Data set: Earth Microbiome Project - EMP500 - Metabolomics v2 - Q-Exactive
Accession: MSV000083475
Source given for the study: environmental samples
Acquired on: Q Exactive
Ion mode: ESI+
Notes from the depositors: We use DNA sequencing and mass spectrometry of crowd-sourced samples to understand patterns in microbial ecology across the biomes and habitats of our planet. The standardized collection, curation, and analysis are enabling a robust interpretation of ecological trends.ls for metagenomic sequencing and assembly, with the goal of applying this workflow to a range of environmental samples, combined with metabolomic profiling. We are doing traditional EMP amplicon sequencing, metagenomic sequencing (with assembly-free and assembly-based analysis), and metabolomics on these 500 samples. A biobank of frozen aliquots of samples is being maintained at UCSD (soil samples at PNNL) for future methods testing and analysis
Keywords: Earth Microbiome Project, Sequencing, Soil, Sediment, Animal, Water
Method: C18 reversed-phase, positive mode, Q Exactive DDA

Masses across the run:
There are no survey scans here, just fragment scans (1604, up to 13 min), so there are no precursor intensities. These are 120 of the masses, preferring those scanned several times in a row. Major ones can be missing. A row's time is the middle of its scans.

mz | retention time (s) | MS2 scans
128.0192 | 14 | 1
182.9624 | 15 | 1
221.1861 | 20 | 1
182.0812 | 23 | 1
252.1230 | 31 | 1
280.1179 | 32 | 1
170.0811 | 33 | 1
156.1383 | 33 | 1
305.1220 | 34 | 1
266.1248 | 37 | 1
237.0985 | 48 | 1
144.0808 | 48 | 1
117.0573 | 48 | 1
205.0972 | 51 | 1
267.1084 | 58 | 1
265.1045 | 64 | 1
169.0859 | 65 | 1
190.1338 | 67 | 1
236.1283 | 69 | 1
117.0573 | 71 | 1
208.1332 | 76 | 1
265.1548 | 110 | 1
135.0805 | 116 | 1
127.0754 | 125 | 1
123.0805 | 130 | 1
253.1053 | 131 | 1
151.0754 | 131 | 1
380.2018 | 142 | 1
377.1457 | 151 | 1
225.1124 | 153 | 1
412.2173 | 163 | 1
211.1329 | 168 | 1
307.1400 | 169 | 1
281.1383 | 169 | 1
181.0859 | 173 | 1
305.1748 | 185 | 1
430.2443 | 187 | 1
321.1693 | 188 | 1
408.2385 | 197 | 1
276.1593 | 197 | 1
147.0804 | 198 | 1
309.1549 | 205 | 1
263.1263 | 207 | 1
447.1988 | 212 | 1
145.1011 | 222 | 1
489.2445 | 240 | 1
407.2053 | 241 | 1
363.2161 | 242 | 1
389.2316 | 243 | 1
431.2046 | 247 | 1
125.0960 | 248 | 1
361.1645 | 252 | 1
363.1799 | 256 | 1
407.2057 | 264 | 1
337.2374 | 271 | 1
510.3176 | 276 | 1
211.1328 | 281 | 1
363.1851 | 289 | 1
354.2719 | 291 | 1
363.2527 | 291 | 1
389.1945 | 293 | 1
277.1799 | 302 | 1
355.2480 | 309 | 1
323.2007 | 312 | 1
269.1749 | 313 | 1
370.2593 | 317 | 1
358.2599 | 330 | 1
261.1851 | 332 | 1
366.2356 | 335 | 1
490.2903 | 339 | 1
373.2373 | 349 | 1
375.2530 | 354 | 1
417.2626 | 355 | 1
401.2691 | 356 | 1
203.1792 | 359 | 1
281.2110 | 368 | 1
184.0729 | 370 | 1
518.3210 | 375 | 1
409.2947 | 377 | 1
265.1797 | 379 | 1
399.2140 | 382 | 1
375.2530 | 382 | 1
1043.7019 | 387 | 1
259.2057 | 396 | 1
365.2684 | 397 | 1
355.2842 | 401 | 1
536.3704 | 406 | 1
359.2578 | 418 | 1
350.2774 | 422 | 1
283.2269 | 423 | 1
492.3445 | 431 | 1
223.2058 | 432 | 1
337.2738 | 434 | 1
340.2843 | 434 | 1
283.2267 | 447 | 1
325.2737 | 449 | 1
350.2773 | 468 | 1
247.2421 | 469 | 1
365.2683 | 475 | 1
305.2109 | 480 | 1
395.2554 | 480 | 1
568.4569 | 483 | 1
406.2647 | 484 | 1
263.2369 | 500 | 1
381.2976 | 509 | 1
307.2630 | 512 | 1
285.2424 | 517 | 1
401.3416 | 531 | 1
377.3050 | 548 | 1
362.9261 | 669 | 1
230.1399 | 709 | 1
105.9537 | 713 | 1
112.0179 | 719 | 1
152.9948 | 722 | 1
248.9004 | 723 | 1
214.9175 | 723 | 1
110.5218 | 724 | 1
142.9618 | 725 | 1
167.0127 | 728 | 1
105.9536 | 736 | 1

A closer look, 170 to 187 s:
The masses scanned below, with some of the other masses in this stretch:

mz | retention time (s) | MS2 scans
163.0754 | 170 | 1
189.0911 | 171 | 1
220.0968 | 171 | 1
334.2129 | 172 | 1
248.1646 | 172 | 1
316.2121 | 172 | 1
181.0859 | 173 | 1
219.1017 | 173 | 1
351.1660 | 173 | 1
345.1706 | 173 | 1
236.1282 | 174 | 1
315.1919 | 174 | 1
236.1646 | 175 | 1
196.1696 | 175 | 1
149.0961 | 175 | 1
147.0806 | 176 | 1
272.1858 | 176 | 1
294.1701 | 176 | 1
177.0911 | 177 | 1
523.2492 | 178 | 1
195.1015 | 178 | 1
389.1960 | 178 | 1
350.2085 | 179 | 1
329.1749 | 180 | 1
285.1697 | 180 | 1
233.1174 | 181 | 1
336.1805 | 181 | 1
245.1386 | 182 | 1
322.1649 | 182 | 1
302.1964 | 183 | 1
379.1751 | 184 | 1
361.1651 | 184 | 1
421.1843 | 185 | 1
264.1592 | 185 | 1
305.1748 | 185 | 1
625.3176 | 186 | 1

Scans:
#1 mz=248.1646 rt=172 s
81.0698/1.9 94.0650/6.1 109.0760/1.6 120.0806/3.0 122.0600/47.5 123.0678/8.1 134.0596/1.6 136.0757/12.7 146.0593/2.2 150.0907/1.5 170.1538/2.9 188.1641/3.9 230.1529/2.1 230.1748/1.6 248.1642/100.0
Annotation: C15H22NO2+; most likely C15H21NO2 as [M+H]+. No structure assigned. Confidence 0.71.
Fragment ions:
81.0698 = C6H9+
94.0650 = C6H8N+
120.0806 = C8H10N+
122.0600 = C7H8NO+
123.0678 = C7H9NO+•
136.0757 = C8H10NO+
146.0593 = C9H8NO+
230.1529 = C15H20NO+ loss of H2O
248.1642 = C15H22NO2+ precursor

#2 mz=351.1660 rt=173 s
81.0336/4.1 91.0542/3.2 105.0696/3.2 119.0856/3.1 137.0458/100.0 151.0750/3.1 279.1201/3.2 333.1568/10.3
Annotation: Ion formula probably C16H23N4O5+. Confidence 0.69.
Fragment ions:
81.0336 = C5H5O+
137.0458 = C5H5N4O+
333.1568 = C16H21N4O4+ loss of H2O

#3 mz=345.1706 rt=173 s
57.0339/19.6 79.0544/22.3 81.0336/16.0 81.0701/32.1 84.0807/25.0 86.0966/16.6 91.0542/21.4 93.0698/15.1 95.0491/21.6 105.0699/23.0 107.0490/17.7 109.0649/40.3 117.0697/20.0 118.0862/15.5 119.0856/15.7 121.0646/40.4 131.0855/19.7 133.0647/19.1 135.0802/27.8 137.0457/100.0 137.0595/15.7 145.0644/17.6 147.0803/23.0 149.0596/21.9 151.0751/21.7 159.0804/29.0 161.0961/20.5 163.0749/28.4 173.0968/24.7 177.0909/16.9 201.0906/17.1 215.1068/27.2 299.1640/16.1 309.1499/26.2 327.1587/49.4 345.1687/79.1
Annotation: Precursor loses 2 H2O to 309.1499, CH2O2 to 299.1640. Small ions: 145.0644 C10H9O+, 137.0457 C5H5N4O+, 121.0646 C8H9O+, 119.0856 C9H11+, 118.0862 C5H12NO2+, 117.0697 C9H9+, 109.0649 C7H9O+, 107.0490 C7H7O+, 105.0699 C8H9+, 95.0491 C6H7O+, 93.0698 C7H9+, 91.0542 C7H7+, 86.0966 C5H12N+, 84.0807 C5H10N+, 81.0701 C6H9+, 81.0336 C5H5O+, 79.0544 C6H7+, 57.0339 C3H5O+. Often a marker: 91.0542 (benzyl or tropylium), 86.0966 (leucine or isoleucine immonium), 84.0807 (lysine or pipecolate immonium); isomers are possible. Ranked ion formulas (unconfirmed): C13H25N6O3S+, score 0.09.

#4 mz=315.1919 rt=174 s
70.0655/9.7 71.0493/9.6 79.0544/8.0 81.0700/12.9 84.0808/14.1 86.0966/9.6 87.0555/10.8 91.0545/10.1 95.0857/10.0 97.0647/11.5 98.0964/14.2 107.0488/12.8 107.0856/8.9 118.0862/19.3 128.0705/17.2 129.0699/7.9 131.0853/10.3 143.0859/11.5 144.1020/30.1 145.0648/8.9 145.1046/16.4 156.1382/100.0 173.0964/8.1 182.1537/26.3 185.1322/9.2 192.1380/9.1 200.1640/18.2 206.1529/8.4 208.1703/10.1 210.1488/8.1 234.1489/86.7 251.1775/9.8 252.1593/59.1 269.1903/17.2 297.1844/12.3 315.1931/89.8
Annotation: Ion formula probably C15H27N2O5+. Confidence 0.55.
Fragment ions:
70.0655 = C4H8N+
71.0493 = C4H7O+
79.0544 = C6H7+
81.0700 = C6H9+
84.0808 = C5H10N+
86.0966 = C5H12N+
87.0555 = C3H7N2O+
91.0545 = C7H7+
95.0857 = C7H11+
97.0647 = C6H9O+
98.0964 = C6H12N+
107.0488 = C7H7O+
107.0856 = C8H11+
118.0862 = C5H12NO2+
128.0705 = C6H10NO2+
129.0699 = C10H9+
143.0859 = C11H11+
144.1020 = C7H14NO2+
145.0648 = C10H9O+
156.1382 = C9H18NO+
173.0964 = C12H13O+
182.1537 = C11H20NO+
185.1322 = C14H17+
192.1380 = C12H18NO+
200.1640 = C11H22NO2+
206.1529 = C13H20NO+
208.1703 = C13H22NO+
210.1488 = C12H20NO2+
234.1489 = C14H20NO2+
252.1593 = C14H22NO3+ loss of CH5NO2
315.1931 = C15H27N2O5+ precursor

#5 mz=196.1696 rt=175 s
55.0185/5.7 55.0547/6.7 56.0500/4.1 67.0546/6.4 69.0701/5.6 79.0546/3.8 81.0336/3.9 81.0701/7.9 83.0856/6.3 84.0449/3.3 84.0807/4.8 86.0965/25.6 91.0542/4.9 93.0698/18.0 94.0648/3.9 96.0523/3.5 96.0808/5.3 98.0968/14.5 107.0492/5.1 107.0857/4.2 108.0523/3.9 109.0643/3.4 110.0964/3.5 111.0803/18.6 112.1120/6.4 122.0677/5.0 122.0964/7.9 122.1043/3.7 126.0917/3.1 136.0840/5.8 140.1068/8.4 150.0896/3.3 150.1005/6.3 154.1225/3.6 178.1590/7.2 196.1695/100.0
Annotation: The ion is C12H22NO+. Confidence 0.93.
Fragment ions:
55.0185 = C3H3O+
55.0547 = C4H7+
56.0500 = C3H6N+
67.0546 = C5H7+
69.0701 = C5H9+
79.0546 = C6H7+
81.0336 = C5H5O+
81.0701 = C6H9+
83.0856 = C6H11+
84.0449 = C4H6NO+
84.0807 = C5H10N+
86.0965 = C5H12N+
91.0542 = C7H7+
93.0698 = C7H9+
94.0648 = C6H8N+
96.0808 = C6H10N+
98.0968 = C6H12N+ loss of C6H10O
107.0492 = C7H7O+
107.0857 = C8H11+ loss of C4H11NO
109.0643 = C7H9O+ loss of C5H13N
110.0964 = C7H12N+ loss of C5H10O
111.0803 = C7H11O+ loss of C5H11N
112.1120 = C7H14N+ loss of C5H8O
122.0964 = C8H12N+ loss of C4H10O
126.0917 = C7H12NO+ loss of C5H10
140.1068 = C8H14NO+ loss of C4H8
154.1225 = C9H16NO+ loss of C3H6
178.1590 = C12H20N+ loss of H2O
196.1695 = C12H22NO+ precursor

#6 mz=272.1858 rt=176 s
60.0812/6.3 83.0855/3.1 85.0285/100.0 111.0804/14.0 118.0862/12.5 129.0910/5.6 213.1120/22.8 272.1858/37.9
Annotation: [M+H]+ of CAR 7:1, C14H25NO4 (rule-based lipid annotation). The chain is known only by its carbons and double bonds.
Fragment ions:
60.0812 = C3H10N+
85.0285 = C4H5O2+
111.0804 = C7H11O+
118.0862 = C5H12NO2+
129.0910 = C7H13O2+
213.1120 = C11H17O4+ loss of C3H9N
272.1858 = C14H26NO4+ precursor

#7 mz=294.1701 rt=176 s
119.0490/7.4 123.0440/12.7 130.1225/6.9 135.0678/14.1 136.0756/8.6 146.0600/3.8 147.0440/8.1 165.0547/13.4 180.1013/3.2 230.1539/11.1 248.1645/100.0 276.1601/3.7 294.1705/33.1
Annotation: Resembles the [M+H]+ spectrum of a known compound (CC(CO)NC(Cc1ccc(O)cc1)C(=O)O, m/z 240.1230); the precursor differs by +C4H6. So [M+H]+ of C16H23NO4.
Fragment ions:
119.0490 = C8H7O+
123.0440 = C7H7O2+
130.1225 = C7H16NO+
136.0756 = C8H10NO+
147.0440 = C9H7O2+
165.0547 = C9H9O3+
230.1539 = C15H20NO+ loss of CH2O2 + H2O
248.1645 = C15H22NO2+ loss of CH2O2
276.1601 = C16H22NO3+ loss of H2O
294.1705 = C16H24NO4+ precursor

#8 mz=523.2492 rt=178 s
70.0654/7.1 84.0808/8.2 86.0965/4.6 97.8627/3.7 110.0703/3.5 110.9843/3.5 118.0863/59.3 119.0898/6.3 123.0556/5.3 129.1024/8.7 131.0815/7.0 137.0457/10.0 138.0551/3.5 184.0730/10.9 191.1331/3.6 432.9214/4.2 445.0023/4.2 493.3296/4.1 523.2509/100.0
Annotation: Small ions: 138.0551 C7H8NO2+, 137.0457 C5H5N4O+, 129.1024 C6H13N2O+, 123.0556 C6H7N2O+, 118.0863 C5H12NO2+, 86.0965 C5H12N+, 84.0808 C5H10N+, 70.0654 C4H8N+.

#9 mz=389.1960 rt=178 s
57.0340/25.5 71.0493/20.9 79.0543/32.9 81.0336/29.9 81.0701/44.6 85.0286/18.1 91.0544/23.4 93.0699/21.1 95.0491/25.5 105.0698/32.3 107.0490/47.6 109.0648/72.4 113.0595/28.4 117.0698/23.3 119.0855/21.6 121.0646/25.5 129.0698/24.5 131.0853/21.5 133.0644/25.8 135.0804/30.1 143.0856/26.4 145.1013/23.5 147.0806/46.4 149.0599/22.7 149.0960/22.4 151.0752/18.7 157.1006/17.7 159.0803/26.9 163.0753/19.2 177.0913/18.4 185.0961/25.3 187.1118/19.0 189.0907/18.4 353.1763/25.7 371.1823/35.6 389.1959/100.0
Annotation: The ion is C22H29O6+. Confidence 1.00.
Fragment ions:
57.0340 = C3H5O+
71.0493 = C4H7O+
79.0543 = C6H7+
81.0336 = C5H5O+
81.0701 = C6H9+
85.0286 = C4H5O2+
91.0544 = C7H7+
93.0699 = C7H9+
95.0491 = C6H7O+
105.0698 = C8H9+
107.0490 = C7H7O+
109.0648 = C7H9O+
113.0595 = C6H9O2+
117.0698 = C9H9+
119.0855 = C9H11+
121.0646 = C8H9O+
129.0698 = C10H9+
133.0644 = C9H9O+
143.0856 = C11H11+
147.0806 = C10H11O+
149.0599 = C9H9O2+
149.0960 = C10H13O+
151.0752 = C9H11O2+
157.1006 = C12H13+
159.0803 = C11H11O+
163.0753 = C10H11O2+
177.0913 = C11H13O2+
185.0961 = C13H13O+
187.1118 = C13H15O+
189.0907 = C12H13O2+
389.1959 = C22H29O6+ precursor

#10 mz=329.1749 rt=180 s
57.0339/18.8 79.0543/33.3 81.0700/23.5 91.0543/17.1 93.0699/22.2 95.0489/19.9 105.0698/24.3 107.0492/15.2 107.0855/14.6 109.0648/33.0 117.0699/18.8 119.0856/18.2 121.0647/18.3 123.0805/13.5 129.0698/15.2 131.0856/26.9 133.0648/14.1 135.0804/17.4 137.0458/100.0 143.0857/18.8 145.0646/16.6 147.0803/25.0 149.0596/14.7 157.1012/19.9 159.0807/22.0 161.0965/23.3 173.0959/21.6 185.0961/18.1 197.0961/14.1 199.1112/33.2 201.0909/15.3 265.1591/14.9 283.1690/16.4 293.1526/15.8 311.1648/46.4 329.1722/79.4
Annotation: Precursor loses H2O to 311.1648, 2 H2O to 293.1526, CH2O2 to 283.1690, CH2O2 + H2O to 265.1591. Small ions: 157.1012 C12H13+, 143.0857 C11H11+, 137.0458 C5H5N4O+, 129.0698 C10H9+, 123.0805 C8H11O+, 121.0647 C8H9O+, 119.0856 C9H11+, 117.0699 C9H9+, 109.0648 C7H9O+, 107.0855 C8H11+, 107.0492 C7H7O+, 105.0698 C8H9+, 95.0489 C6H7O+, 93.0699 C7H9+, 91.0543 C7H7+, 81.0700 C6H9+, 79.0543 C6H7+, 57.0339 C3H5O+. Often a marker: 91.0543 (benzyl or tropylium); isomers are possible.

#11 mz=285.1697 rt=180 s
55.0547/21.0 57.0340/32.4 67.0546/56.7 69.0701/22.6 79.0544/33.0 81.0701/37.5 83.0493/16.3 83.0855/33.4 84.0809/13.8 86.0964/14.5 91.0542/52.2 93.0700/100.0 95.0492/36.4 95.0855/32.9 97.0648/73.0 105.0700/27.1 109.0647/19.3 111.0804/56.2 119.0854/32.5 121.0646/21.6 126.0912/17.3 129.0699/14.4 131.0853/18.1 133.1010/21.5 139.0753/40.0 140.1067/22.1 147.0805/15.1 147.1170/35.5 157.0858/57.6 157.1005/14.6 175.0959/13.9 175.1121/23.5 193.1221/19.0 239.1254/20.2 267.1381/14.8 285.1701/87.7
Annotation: Small ions: 157.0858 C8H13O3+, 147.1170 C11H15+, 140.1067 C8H14NO+, 139.0753 C8H11O2+, 126.0912 C7H12NO+, 121.0646 C8H9O+, 119.0854 C9H11+, 111.0804 C7H11O+, 109.0647 C7H9O+, 105.0700 C8H9+, 97.0648 C6H9O+, 95.0855 C7H11+, 95.0492 C6H7O+, 93.0700 C7H9+, 91.0542 C7H7+, 86.0964 C5H12N+, 84.0809 C5H10N+, 83.0855 C6H11+, 83.0493 C5H7O+, 81.0701 C6H9+, 79.0544 C6H7+, 69.0701 C5H9+, 67.0546 C5H7+, 57.0340 C3H5O+, 55.0547 C4H7+. Often a marker: 91.0542 (benzyl or tropylium); isomers are possible.

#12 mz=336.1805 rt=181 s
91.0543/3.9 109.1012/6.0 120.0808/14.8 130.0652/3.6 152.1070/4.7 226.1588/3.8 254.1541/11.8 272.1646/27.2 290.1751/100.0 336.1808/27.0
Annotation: C18H26NO5+; most likely C18H25NO5 as [M+H]+. No structure assigned. Confidence 0.93.
Fragment ions:
109.1012 = C8H13+
120.0808 = C8H10N+
152.1070 = C9H14NO+
254.1541 = C17H20NO+
272.1646 = C17H22NO2+ loss of CH2O2 + H2O
290.1751 = C17H24NO3+ loss of CH2O2
336.1808 = C18H26NO5+ precursor

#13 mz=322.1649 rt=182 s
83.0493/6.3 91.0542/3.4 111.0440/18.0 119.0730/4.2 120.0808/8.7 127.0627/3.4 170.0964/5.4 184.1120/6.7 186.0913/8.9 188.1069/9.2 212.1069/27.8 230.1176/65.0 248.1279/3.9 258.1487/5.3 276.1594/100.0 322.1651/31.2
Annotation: C17H24NO5+; most likely C17H23NO5 as [M+H]+. No structure assigned. Confidence 0.95. Class: Carboxylic acids and derivatives.
Fragment ions:
83.0493 = C5H7O+
111.0440 = C6H7O2+
120.0808 = C8H10N+
170.0964 = C12H12N+
184.1120 = C13H14N+
186.0913 = C12H12NO+
188.1069 = C12H14NO+
212.1069 = C14H14NO+
230.1176 = C14H16NO2+ loss of C3H8O3
258.1487 = C16H20NO2+ loss of CH2O2 + H2O
276.1594 = C16H22NO3+ loss of CH2O2
322.1651 = C17H24NO5+ precursor

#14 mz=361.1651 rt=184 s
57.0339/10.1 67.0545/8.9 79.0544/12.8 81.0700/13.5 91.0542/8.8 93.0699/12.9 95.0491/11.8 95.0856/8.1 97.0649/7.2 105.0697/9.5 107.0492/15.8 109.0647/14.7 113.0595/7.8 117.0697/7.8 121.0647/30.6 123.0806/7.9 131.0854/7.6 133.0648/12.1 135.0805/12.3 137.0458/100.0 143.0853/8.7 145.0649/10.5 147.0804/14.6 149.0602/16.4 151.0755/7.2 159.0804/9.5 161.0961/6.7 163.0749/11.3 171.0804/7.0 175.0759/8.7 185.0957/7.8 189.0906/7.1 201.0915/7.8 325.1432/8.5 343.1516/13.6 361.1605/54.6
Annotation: Small ions: 151.0755 C9H11O2+, 143.0853 C11H11+, 137.0458 C5H5N4O+, 123.0806 C8H11O+, 121.0647 C8H9O+, 117.0697 C9H9+, 113.0595 C6H9O2+, 109.0647 C7H9O+, 107.0492 C7H7O+, 105.0697 C8H9+, 97.0649 C6H9O+, 95.0856 C7H11+, 95.0491 C6H7O+, 93.0699 C7H9+, 91.0542 C7H7+, 81.0700 C6H9+, 79.0544 C6H7+, 67.0545 C5H7+, 57.0339 C3H5O+. Ranked ion formulas (unconfirmed): C13H25N6O4S+, score 0.09.

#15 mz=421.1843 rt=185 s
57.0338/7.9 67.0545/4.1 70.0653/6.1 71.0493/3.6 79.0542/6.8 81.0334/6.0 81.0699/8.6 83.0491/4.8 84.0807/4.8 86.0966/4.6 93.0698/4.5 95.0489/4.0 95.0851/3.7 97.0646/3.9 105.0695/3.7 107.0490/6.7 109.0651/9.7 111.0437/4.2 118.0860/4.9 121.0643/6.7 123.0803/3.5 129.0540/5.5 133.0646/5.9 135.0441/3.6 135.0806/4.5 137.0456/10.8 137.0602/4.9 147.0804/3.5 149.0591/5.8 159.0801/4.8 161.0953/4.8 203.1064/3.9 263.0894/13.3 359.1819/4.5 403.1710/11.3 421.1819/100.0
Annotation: Small ions: 137.0602 C8H9O2+, 137.0456 C5H5N4O+, 123.0803 C8H11O+, 121.0643 C8H9O+, 118.0860 C5H12NO2+, 111.0437 C6H7O2+, 109.0651 C7H9O+, 107.0490 C7H7O+, 105.0695 C8H9+, 97.0646 C6H9O+, 95.0851 C7H11+, 95.0489 C6H7O+, 93.0698 C7H9+, 86.0966 C5H12N+, 84.0807 C5H10N+, 83.0491 C5H7O+, 81.0699 C6H9+, 81.0334 C5H5O+, 79.0542 C6H7+, 71.0493 C4H7O+, 70.0653 C4H8N+, 67.0545 C5H7+, 57.0338 C3H5O+. Often a marker: 84.0807 (lysine or pipecolate immonium), 70.0653 (proline immonium); isomers are possible.

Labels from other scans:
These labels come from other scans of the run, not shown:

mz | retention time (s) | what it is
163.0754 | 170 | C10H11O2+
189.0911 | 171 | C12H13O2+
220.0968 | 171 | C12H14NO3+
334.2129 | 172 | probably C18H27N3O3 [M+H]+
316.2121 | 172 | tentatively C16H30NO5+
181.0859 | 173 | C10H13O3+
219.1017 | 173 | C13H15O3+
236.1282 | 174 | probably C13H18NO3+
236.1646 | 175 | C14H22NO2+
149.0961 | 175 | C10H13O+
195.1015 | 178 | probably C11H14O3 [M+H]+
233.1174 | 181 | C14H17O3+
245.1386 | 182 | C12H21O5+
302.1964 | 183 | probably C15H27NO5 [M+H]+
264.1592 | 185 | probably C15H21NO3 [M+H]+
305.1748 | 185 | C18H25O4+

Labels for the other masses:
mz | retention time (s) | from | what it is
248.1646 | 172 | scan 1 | probably C15H21NO2 [M+H]+
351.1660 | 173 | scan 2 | tentatively C16H23N4O5+
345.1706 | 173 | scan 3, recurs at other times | unknown (perhaps background, or a peak's tail)
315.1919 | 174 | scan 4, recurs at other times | tentatively C15H27N2O5+ (perhaps background, or a peak's tail)
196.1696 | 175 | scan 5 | C12H22NO+
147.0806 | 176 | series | probably an ethoxylated polymer, in a series 44.026 Da apart in neutral mass
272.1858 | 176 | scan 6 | CAR 7:1, C14H25NO4 [M+H]+
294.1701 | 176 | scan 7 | probably C16H23NO4 [M+H]+
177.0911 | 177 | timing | probably [M+H-H2O]+ of the molecule that gives 195.1015 (C11H14O3)
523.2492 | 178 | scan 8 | unknown
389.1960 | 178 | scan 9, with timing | probably [2M+H]+ of the molecule that gives 195.1015 (C11H14O3)
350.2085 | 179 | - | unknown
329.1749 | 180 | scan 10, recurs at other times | unknown (perhaps background, or a peak's tail)
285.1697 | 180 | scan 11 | unknown
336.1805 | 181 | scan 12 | probably C18H25NO5 [M+H]+
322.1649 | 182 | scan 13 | probably C17H23NO5 [M+H]+
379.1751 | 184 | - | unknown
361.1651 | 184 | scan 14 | unknown
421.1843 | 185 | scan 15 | unknown
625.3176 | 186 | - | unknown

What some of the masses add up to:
- At 178 s, 3 masses probably come from one molecule, C11H14O3: 195.1015 [M+H]+, 177.0911 [M+H-H2O]+ and 389.1960 [2M+H]+.